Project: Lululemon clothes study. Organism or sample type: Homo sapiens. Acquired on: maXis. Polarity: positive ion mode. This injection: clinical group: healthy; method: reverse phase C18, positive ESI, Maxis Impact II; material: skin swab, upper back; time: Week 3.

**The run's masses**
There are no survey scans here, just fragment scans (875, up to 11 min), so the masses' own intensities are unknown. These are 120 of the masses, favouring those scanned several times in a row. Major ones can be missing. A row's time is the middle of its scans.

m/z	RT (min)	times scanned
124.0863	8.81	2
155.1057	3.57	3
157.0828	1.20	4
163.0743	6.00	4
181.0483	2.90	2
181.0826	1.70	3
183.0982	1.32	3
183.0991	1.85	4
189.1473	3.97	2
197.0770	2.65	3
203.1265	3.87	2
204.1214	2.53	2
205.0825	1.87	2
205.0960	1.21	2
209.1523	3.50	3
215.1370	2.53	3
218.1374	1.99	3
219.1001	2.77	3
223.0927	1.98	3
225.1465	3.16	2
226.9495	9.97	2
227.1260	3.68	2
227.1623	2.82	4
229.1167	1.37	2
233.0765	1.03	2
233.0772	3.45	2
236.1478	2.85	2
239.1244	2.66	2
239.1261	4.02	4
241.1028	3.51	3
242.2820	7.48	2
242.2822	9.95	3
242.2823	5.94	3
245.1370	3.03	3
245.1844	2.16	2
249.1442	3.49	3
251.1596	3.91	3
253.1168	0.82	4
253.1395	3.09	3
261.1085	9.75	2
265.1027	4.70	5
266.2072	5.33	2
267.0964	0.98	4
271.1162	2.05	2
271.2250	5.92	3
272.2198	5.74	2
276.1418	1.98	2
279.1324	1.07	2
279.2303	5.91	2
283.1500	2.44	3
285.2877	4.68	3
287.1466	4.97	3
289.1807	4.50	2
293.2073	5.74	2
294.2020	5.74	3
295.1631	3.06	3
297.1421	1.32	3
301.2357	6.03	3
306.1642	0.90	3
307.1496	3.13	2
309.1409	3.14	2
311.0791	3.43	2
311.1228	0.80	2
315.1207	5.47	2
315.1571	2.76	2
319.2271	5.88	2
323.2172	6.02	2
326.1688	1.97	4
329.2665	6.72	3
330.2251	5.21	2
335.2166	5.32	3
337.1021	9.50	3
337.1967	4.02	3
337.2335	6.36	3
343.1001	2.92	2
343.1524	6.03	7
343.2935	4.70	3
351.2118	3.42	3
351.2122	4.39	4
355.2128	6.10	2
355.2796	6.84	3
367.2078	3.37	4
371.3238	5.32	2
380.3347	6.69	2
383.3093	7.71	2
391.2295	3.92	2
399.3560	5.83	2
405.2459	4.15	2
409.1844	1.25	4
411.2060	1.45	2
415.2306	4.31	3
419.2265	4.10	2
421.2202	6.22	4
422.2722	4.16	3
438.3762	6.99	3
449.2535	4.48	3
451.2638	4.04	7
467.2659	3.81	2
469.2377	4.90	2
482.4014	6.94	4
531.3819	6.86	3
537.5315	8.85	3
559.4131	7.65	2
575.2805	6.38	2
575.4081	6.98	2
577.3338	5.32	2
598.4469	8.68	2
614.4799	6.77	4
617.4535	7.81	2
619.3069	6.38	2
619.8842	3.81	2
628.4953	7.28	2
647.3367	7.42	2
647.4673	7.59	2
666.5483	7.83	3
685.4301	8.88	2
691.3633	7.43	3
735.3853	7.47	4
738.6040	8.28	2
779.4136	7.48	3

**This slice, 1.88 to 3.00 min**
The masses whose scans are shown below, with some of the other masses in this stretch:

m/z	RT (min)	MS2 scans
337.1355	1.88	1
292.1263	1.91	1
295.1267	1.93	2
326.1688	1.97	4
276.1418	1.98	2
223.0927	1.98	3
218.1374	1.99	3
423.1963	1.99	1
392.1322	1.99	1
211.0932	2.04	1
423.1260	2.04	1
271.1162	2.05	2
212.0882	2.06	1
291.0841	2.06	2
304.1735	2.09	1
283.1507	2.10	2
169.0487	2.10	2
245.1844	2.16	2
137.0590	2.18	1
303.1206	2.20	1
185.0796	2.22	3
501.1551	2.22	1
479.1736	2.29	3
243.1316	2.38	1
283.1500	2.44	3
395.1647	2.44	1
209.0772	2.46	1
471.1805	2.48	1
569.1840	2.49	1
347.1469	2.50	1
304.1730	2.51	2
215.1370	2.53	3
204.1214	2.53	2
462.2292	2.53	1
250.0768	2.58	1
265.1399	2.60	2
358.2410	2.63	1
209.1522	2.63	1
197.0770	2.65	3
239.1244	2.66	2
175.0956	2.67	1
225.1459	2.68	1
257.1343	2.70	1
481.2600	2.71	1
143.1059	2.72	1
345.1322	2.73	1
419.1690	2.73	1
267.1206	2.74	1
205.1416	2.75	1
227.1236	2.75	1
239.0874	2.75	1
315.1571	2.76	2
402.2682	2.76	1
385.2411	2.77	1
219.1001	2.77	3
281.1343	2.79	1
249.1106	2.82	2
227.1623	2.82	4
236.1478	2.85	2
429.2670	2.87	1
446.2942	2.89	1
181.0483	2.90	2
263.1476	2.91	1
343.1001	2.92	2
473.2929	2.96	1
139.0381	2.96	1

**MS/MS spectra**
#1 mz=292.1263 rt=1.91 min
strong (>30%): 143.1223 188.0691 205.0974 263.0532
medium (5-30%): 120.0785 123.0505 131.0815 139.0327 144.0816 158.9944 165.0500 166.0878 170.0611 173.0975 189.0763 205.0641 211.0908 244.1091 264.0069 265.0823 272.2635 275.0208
Ion formula probably C14H18N3O4+. A better scan would help confirm this.
Structure candidates for C14H17N3O4 [M+H]+, most likely first: NC(CO)C(=O)NC(Cc1c[nH]c2ccccc12)C(=O)O: 24%; other: 76%
Fragment ions: 131.0815: C5H11N2O2+; 144.0816: C10H10N+; 166.0878: C9H12NO2+; 170.0611: C11H8NO+; 173.0975: C12H13O+; 188.0691: C11H10NO2+; 205.0974: C11H13N2O2+ loss of C3H5NO2; 244.1091: C13H14N3O2+ loss of CH4O2

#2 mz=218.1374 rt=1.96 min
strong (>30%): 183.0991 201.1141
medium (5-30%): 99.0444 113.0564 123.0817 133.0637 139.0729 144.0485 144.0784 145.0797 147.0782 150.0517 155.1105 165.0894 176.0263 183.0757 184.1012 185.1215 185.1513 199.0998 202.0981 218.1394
Ion formula probably C10H20NO4+.

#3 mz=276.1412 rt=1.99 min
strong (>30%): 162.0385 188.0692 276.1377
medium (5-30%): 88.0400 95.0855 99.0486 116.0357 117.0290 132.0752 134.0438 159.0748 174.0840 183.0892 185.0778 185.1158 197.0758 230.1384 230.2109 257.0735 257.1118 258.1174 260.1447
Neutral losses: CH2O2 to 230.1384, C3H9NO2 to 185.0778. Fragments with one fitting formula: 88.0400 C3H6NO2+. Formula: undetermined. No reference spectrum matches.

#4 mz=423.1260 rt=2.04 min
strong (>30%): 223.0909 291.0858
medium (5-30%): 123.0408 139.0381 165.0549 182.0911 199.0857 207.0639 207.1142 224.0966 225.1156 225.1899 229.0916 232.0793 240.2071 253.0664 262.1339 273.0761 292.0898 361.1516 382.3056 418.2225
[M+H]+ of C20H22O10; a weak lead is Oc1ccc(C2Oc3cc(OC4OCC(O)C(O)C4O)cc(O)c3CC2O)cc1O or something close to it. Class: Flavonoids.
Structure candidates for C20H22O10 [M+H]+, most likely first: Oc1ccc(C2Oc3cc(OC4OCC(O)C(O)C4O)cc(O)c3CC2O)cc1O: 22%; OCC1OC(Oc2cc(O)c3c(c2)OC(c2ccc(O)c(O)c2)C(O)C3)C(O)C1O: 5%; Oc1cc(OC2OCC(O)C(O)C2O)c2c(c1)OC(c1ccc(O)c(O)c1)C(O)C2: 4%; Oc1cc(O)c2c(c1)OC(c1ccc(O)c(O)c1)C(OC1OCC(O)C(O)C1O)C2: 4%; other: 65%
Fragment ions: 139.0381: C7H7O3+; 165.0549: C9H9O3+; 207.0639: C11H11O4+; 273.0761: C15H13O5+; 291.0858: C15H15O6+

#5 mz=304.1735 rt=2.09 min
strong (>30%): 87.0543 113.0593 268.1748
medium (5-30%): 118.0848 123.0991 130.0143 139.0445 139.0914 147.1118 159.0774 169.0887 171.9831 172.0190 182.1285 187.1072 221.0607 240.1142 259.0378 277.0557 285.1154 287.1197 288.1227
Fragments with one fitting formula: 118.0848 C5H12NO2+, 87.0543 C3H7N2O+. Candidate ion formulas, none certain: C15H22N5O2+ 0.10. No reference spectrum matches.

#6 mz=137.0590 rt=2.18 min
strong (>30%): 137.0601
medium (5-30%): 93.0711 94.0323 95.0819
C8H9O2+; most likely C8H8O2 as [M+H]+. No structure assigned.
Structure candidates for C8H8O2 [M+H]+, most likely first: o-Toluic acid, Cc1ccccc1C(=O)O: 41%; bicyclo[4.2.0]oct-3-ene-7,8-dione, O=C1C(=O)C2CC=CCC12: 11%; other: 48%
Fragment ions: 93.0711: C7H9+ loss of CO2; 137.0601: C8H9O2+ precursor

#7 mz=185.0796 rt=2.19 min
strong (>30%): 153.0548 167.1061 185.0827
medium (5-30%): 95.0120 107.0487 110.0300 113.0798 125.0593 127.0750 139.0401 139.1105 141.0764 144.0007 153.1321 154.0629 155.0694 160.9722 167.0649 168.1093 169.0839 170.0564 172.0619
Ion formula probably C9H13O4+.

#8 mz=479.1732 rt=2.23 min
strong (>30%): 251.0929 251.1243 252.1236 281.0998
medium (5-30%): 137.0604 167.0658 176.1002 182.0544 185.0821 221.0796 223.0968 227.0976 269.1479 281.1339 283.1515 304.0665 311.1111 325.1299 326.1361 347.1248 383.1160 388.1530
Ion formula C20H31O13+; adduct and structure open. A better scan would help confirm this. Some main peaks are unassigned, so the spectrum may be mixed.

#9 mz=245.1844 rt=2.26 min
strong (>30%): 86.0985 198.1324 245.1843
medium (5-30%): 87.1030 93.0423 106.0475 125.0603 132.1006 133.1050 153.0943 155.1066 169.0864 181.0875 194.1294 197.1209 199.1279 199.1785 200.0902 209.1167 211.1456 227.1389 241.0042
Ion formula probably C12H25N2O3+. A better scan would help confirm this.

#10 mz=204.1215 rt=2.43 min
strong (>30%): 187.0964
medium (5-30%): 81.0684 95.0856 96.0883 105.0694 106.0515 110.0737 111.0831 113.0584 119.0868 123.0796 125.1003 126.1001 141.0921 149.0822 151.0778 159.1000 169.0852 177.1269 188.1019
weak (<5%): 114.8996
C9H18NO4+; most likely C9H14O4 as [M+NH4]+. No structure assigned.
Structure candidates for C9H14O4 [M+NH4]+, most likely first: 5-(2-Methylpropyl)tetrahydro-2-oxo-3-furancarboxylic acid, CC(C)CC1CC(C(=O)O)C(=O)O1: 12%; 5-Butyltetrahydro-2-oxo-3-furancarboxylic acid, CCCCC1CC(C(=O)O)C(=O)O1: 5%; 3-(Carboxymethyl)-2,2-dimethylcyclobutanecarboxylic acid, CC1(C)C(CC(=O)O)CC1C(=O)O: 3%; 4-butyl-5-oxooxolane-2-carboxylic acid, CCCCC1CC(C(=O)O)OC1=O: 3%; other: 77%
Fragment ions: 81.0684: C6H9+; 95.0856: C7H11+; 105.0694: C8H9+; 113.0584: C6H9O2+ loss of C3H9NO2; 123.0796: C8H11O+; 141.0921: C8H13O2+ loss of CH5NO2; 149.0822: C6H13O4+ loss of C3H5N; 159.1000: C8H15O3+ loss of CH3NO; 169.0852: C9H13O3+ loss of H2O + NH3; 187.0964: C9H15O4+ loss of NH3

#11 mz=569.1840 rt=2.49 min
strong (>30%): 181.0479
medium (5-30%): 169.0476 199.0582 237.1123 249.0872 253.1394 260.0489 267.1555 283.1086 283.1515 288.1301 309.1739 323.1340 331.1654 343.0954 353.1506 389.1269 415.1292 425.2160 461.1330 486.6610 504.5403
Ion formula probably C26H33O14+. A better scan would help confirm this.
Fragment ions: 181.0479: C9H9O4+; 199.0582: C9H11O5+; 237.1123: C13H17O4+; 283.1086: C21H15O+; 323.1340: C13H23O9+; 353.1506: C25H21O2+; 461.1330: C19H25O13+

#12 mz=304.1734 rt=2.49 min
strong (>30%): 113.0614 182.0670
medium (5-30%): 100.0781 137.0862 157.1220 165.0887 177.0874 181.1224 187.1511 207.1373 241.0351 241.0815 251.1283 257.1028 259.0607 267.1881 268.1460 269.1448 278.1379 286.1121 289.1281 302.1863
Ion formula probably C14H26NO6+. The call may need more than this one scan. Some main peaks are unassigned, so the spectrum may be mixed.

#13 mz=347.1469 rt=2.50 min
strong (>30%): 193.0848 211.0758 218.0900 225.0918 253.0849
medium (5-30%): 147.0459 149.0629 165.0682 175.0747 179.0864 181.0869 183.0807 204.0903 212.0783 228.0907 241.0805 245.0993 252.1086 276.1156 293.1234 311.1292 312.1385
Ion formula probably C19H23O6+. A better scan would help confirm this.
Fragment ions: 147.0459: C9H7O2+; 165.0682: C13H9+; 175.0747: C11H11O2+; 179.0864: C14H11+; 181.0869: C10H13O3+; 183.0807: C13H11O+; 193.0848: C11H13O3+; 211.0758: C14H11O2+; 225.0918: C15H13O2+; 245.0993: C11H17O6+; 253.0849: C16H13O3+; 311.1292: C19H19O4+ loss of 2 H2O

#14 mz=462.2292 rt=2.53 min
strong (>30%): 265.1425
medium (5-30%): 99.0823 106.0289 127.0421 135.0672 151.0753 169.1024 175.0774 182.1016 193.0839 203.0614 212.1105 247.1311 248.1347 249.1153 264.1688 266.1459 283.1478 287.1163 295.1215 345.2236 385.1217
Ion formula probably C21H36NO10+. A better scan would help confirm this.
Fragment ions: 99.0823: C6H11O+; 151.0753: C9H11O2+; 169.1024: C13H13+; 175.0774: C11H11O2+; 182.1016: C6H16NO5+; 193.0839: C11H13O3+; 212.1105: C7H18NO6+; 247.1311: C15H19O3+; 265.1425: C15H21O4+; 345.2236: C18H33O6+

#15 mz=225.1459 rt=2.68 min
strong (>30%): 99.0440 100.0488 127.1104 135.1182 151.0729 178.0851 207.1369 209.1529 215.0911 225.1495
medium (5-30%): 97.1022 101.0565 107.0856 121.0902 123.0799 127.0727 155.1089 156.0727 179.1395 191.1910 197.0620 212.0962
Ion formula C13H21O3+; adduct and structure open. A better scan would help confirm this.

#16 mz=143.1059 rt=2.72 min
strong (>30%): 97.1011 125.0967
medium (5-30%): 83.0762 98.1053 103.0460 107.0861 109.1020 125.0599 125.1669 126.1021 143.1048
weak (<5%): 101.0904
C8H15O2+; most likely C8H14O2 as [M+H]+. No structure assigned.
Structure candidates for C8H14O2 [M+H]+, most likely first: gamma-Octanolactone, CCCCC1CCC(=O)O1: 9%; 3,6-Octanedione, CCC(=O)CCC(=O)CC: 4%; 6-methylheptane-2,5-dione, CC(=O)CCC(=O)C(C)C: 4%; 3-methylheptane-2,6-dione, CC(=O)CCC(C)C(C)=O: 3%; 2,5-Octanedione, CCCC(=O)CCC(C)=O: 3%; other: 77%
Fragment ions: 97.1011: C7H13+ loss of CH2O2; 107.0861: C8H11+ loss of 2 H2O; 125.0967: C8H13O+ loss of H2O

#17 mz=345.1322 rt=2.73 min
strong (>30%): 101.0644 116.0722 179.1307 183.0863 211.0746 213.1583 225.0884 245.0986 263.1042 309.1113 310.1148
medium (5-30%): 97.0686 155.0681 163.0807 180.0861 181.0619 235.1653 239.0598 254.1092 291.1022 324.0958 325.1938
Neutral losses: 2 H2O to 309.1113, 3 H2O to 291.1022. Fragments with one fitting formula: 116.0722 C5H10NO2+. Formula: undetermined. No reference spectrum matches.

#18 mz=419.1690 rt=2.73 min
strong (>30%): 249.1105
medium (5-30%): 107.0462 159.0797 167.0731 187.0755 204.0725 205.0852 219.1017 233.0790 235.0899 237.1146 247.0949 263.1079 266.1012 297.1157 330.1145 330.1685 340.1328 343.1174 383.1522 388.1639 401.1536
Ion formula C22H27O8+; adduct and structure open.
Structure candidates for C22H26O8 [M+H]+, most likely first: syringaresinol, COc1cc(C2OCC3C(c4cc(OC)c(O)c(OC)c4)OCC23)cc(OC)c1O: 25%; other: 75%
Fragment ions: 159.0797: C11H11O+; 187.0755: C12H11O2+; 205.0852: C12H13O3+; 219.1017: C13H15O3+; 233.0790: C13H13O4+; 237.1146: C13H17O4+; 247.0949: C14H15O4+; 249.1105: C14H17O4+; 297.1157: C18H17O4+; 343.1174: C19H19O6+ loss of C3H8O2; 383.1522: C22H23O6+ loss of 2 H2O

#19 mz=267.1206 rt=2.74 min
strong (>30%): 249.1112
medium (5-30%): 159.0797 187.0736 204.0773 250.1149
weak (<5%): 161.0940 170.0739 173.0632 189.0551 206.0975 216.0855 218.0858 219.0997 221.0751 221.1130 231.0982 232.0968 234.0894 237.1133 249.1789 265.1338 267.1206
C14H19O5+; most likely C14H18O5 as [M+H]+. No structure assigned.
Fragment ions: 159.0797: C11H11O+; 187.0736: C12H11O2+; 219.0997: C13H15O3+ loss of CH4O2; 249.1112: C14H17O4+ loss of H2O; 267.1206: C14H19O5+ precursor

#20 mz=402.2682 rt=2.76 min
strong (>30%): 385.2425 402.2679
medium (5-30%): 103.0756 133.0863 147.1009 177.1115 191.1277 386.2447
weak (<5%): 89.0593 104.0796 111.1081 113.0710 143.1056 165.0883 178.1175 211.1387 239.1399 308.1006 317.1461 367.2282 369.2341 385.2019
C17H40NO9+; most likely C17H36O9 as [M+NH4]+. No structure assigned.
Structure candidates for C17H36O9 [M+NH4]+, most likely first: COCCOCCOCCOCCOCCOCCOCCOCCO: 53%; other: 47%
Fragment ions: 103.0756: C5H11O2+; 133.0863: C6H13O3+; 147.1009: C7H15O3+; 177.1115: C8H17O4+; 191.1277: C9H19O4+; 385.2425: C17H37O9+ loss of NH3; 402.2679: C17H40NO9+ precursor

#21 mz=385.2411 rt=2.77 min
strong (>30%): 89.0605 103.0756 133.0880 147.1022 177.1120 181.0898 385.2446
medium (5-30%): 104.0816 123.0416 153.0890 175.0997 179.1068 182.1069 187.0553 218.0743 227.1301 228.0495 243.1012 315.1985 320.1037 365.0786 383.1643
Comes out with scan 20, and the two masses fit one molecule, C17H36O9, as [M+NH4]+ there and [M+H]+ here. That would make the ion C17H37O9+.

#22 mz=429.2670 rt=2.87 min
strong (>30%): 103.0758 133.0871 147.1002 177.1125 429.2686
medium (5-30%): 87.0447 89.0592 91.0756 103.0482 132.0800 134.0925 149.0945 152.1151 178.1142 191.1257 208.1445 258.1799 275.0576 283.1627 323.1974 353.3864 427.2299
Ion formula probably C19H41O10+.
Fragment ions: 87.0447: C4H7O2+; 89.0592: C4H9O2+; 91.0756: C4H11O2+; 103.0758: C5H11O2+; 133.0871: C6H13O3+; 147.1002: C7H15O3+; 149.0945: C10H13O+; 177.1125: C8H17O4+; 191.1257: C9H19O4+; 429.2686: C19H41O10+ precursor

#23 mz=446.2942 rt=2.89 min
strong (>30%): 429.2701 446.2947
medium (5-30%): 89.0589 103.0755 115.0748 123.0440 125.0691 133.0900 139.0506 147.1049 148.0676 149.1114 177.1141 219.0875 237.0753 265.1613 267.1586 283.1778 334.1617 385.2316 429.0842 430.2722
Ion formula C19H44NO10+; adduct and structure open. A better scan would help confirm this.
Fragment ions: 89.0589: C4H9O2+; 103.0755: C5H11O2+; 115.0748: C6H11O2+; 123.0440: C7H7O2+; 177.1141: C8H17O4+; 219.0875: C9H15O6+; 283.1778: C12H27O7+; 429.2701: C19H41O10+ loss of NH3; 446.2947: C19H44NO10+ precursor

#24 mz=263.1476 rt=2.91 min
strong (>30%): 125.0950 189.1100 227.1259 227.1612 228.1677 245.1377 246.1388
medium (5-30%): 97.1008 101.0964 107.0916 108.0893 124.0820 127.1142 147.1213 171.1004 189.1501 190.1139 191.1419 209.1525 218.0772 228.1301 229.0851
Tentatively the lipid MG 9:1;O2 (C12H22O6, [M+H]+). Some main peaks are unassigned, so the spectrum may be mixed.

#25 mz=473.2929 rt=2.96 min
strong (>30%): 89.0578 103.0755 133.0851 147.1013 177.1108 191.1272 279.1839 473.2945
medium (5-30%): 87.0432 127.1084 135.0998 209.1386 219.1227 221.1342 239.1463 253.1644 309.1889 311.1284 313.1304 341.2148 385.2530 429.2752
C21H45O11+; most likely C21H44O11 as [M+H]+. No structure assigned. Class: Organooxygen compounds.
Structure candidates for C21H44O11 [M+H]+, most likely first: COCCOCCOCCOCCOCCOCCOCCOCCOCCOCCO: 43%; CC(O)COCCOCCOCCOCCOCCOCCOCCOCCOCCO: 4%; OCCCOCCOCCOCCOCCOCCOCCOCCOCCOCCO (in silico): 3%; other: 50%
Fragment ions: 87.0432: C4H7O2+; 89.0578: C4H9O2+; 103.0755: C5H11O2+; 133.0851: C6H13O3+; 135.0998: C6H15O3+; 147.1013: C7H15O3+; 177.1108: C8H17O4+; 191.1272: C9H19O4+; 209.1386: C9H21O5+; 219.1227: C10H19O5+; 221.1342: C17H17+; 239.1463: C10H23O6+; 253.1644: C11H25O6+; 309.1889: C14H29O7+; 341.2148: C15H33O8+; 473.2945: C21H45O11+ precursor

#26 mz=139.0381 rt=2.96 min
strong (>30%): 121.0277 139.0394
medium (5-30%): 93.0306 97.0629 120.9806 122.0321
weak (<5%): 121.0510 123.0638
C7H7O3+; most likely C7H6O3 as [M+H]+. No structure assigned. A better scan would help confirm this.
Structure candidates for C7H6O3 [M+H]+, most likely first: Salicylic acid, O=C(O)c1ccccc1O: 10%; 2-pyran-4-ylideneacetic acid, O=C(O)C=C1C=COC=C1: 4%; 4-Hydroxybenzoic acid, O=C(O)c1ccc(O)cc1: 4%; 3-(furan-2-yl)prop-2-enoic acid, O=C(O)C=Cc1ccco1: 3%; other: 79%
Fragment ions: 121.0277: C7H5O2+ loss of H2O; 139.0394: C7H7O3+ precursor

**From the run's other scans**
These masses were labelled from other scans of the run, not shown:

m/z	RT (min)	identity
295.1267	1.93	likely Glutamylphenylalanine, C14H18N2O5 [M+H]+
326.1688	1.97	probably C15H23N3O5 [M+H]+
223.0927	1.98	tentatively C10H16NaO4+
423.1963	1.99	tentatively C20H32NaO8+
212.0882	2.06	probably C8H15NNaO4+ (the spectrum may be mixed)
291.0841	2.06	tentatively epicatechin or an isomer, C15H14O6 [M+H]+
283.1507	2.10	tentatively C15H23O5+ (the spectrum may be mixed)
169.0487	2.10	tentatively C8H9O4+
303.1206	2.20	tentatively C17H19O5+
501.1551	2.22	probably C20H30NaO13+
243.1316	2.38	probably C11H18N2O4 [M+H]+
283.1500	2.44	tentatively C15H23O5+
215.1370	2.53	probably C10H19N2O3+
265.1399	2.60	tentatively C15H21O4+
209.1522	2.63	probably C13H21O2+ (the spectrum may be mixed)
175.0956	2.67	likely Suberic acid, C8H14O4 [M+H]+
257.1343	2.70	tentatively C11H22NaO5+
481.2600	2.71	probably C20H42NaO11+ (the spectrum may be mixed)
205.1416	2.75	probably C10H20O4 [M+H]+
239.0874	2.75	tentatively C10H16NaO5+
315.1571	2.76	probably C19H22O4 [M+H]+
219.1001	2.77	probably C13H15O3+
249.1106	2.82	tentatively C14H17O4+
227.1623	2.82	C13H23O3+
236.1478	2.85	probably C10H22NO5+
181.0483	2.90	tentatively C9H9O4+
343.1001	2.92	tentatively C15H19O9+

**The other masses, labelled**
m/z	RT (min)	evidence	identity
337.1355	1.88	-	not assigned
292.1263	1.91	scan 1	tentatively C14H18N3O4+
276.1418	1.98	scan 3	not assigned
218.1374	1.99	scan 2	tentatively C10H20NO4+
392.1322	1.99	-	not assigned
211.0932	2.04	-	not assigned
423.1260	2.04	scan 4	tentatively Oc1ccc(C2Oc3cc(OC4OCC(O)C(O)C4O)cc(O)c3CC2O)cc1O or an isomer, C20H22O10 [M+H]+
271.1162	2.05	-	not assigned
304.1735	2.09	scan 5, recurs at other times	not assigned (perhaps background, or a peak's tail)
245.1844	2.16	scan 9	tentatively C12H25N2O3+
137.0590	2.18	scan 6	probably C8H8O2 [M+H]+
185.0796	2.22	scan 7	tentatively C9H13O4+
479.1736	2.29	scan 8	probably C20H31O13+ (the spectrum may be mixed)
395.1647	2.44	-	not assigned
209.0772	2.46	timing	probably [M+Na]+ of the molecule that gives 204.1214 (C9H14O4)
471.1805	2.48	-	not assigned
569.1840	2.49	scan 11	tentatively C26H33O14+
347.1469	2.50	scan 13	tentatively C19H23O6+
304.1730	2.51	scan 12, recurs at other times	tentatively C14H26NO6+ (the spectrum may be mixed) (perhaps background, or a peak's tail)
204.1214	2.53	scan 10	probably C9H14O4 [M+NH4]+
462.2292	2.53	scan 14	tentatively C21H36NO10+
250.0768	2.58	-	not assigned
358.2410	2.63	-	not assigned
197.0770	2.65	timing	probably [M+Na]+ of the molecule that gives 175.0956 (likely Suberic acid)
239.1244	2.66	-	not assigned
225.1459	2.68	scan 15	probably C13H21O3+
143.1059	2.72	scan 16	probably C8H14O2 [M+H]+
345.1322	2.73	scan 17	not assigned
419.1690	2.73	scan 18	C22H27O8+
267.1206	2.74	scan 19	probably C14H18O5 [M+H]+
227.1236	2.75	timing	probably [M+Na]+ of the molecule that gives 205.1416 (C10H20O4)
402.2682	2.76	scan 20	probably C17H36O9 [M+NH4]+
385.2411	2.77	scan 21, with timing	probably [M+H]+ of the molecule that gives 402.2682 (C17H36O9)
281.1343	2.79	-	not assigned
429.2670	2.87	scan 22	tentatively C19H41O10+
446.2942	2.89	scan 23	probably C19H44NO10+
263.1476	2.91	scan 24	tentatively MG 9:1;O2, C12H22O6 [M+H]+ (the spectrum may be mixed)
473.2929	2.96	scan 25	probably C21H44O11 [M+H]+
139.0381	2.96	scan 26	probably C7H6O3 [M+H]+

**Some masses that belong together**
- At 2.53 min, 2 masses probably come from one molecule, C9H14O4: 204.1214 [M+NH4]+ and 209.0772 [M+Na]+.
- At 2.67 min, 2 masses probably come from one molecule, likely Suberic acid (C8H14O4): 175.0956 [M+H]+ and 197.0770 [M+Na]+.
- At 2.75 min, 2 masses probably come from one molecule, C10H20O4: 205.1416 [M+H]+ and 227.1236 [M+Na]+.
- At 2.76 min, 2 masses probably come from one molecule, C17H36O9: 402.2682 [M+NH4]+ and 385.2411 [M+H]+.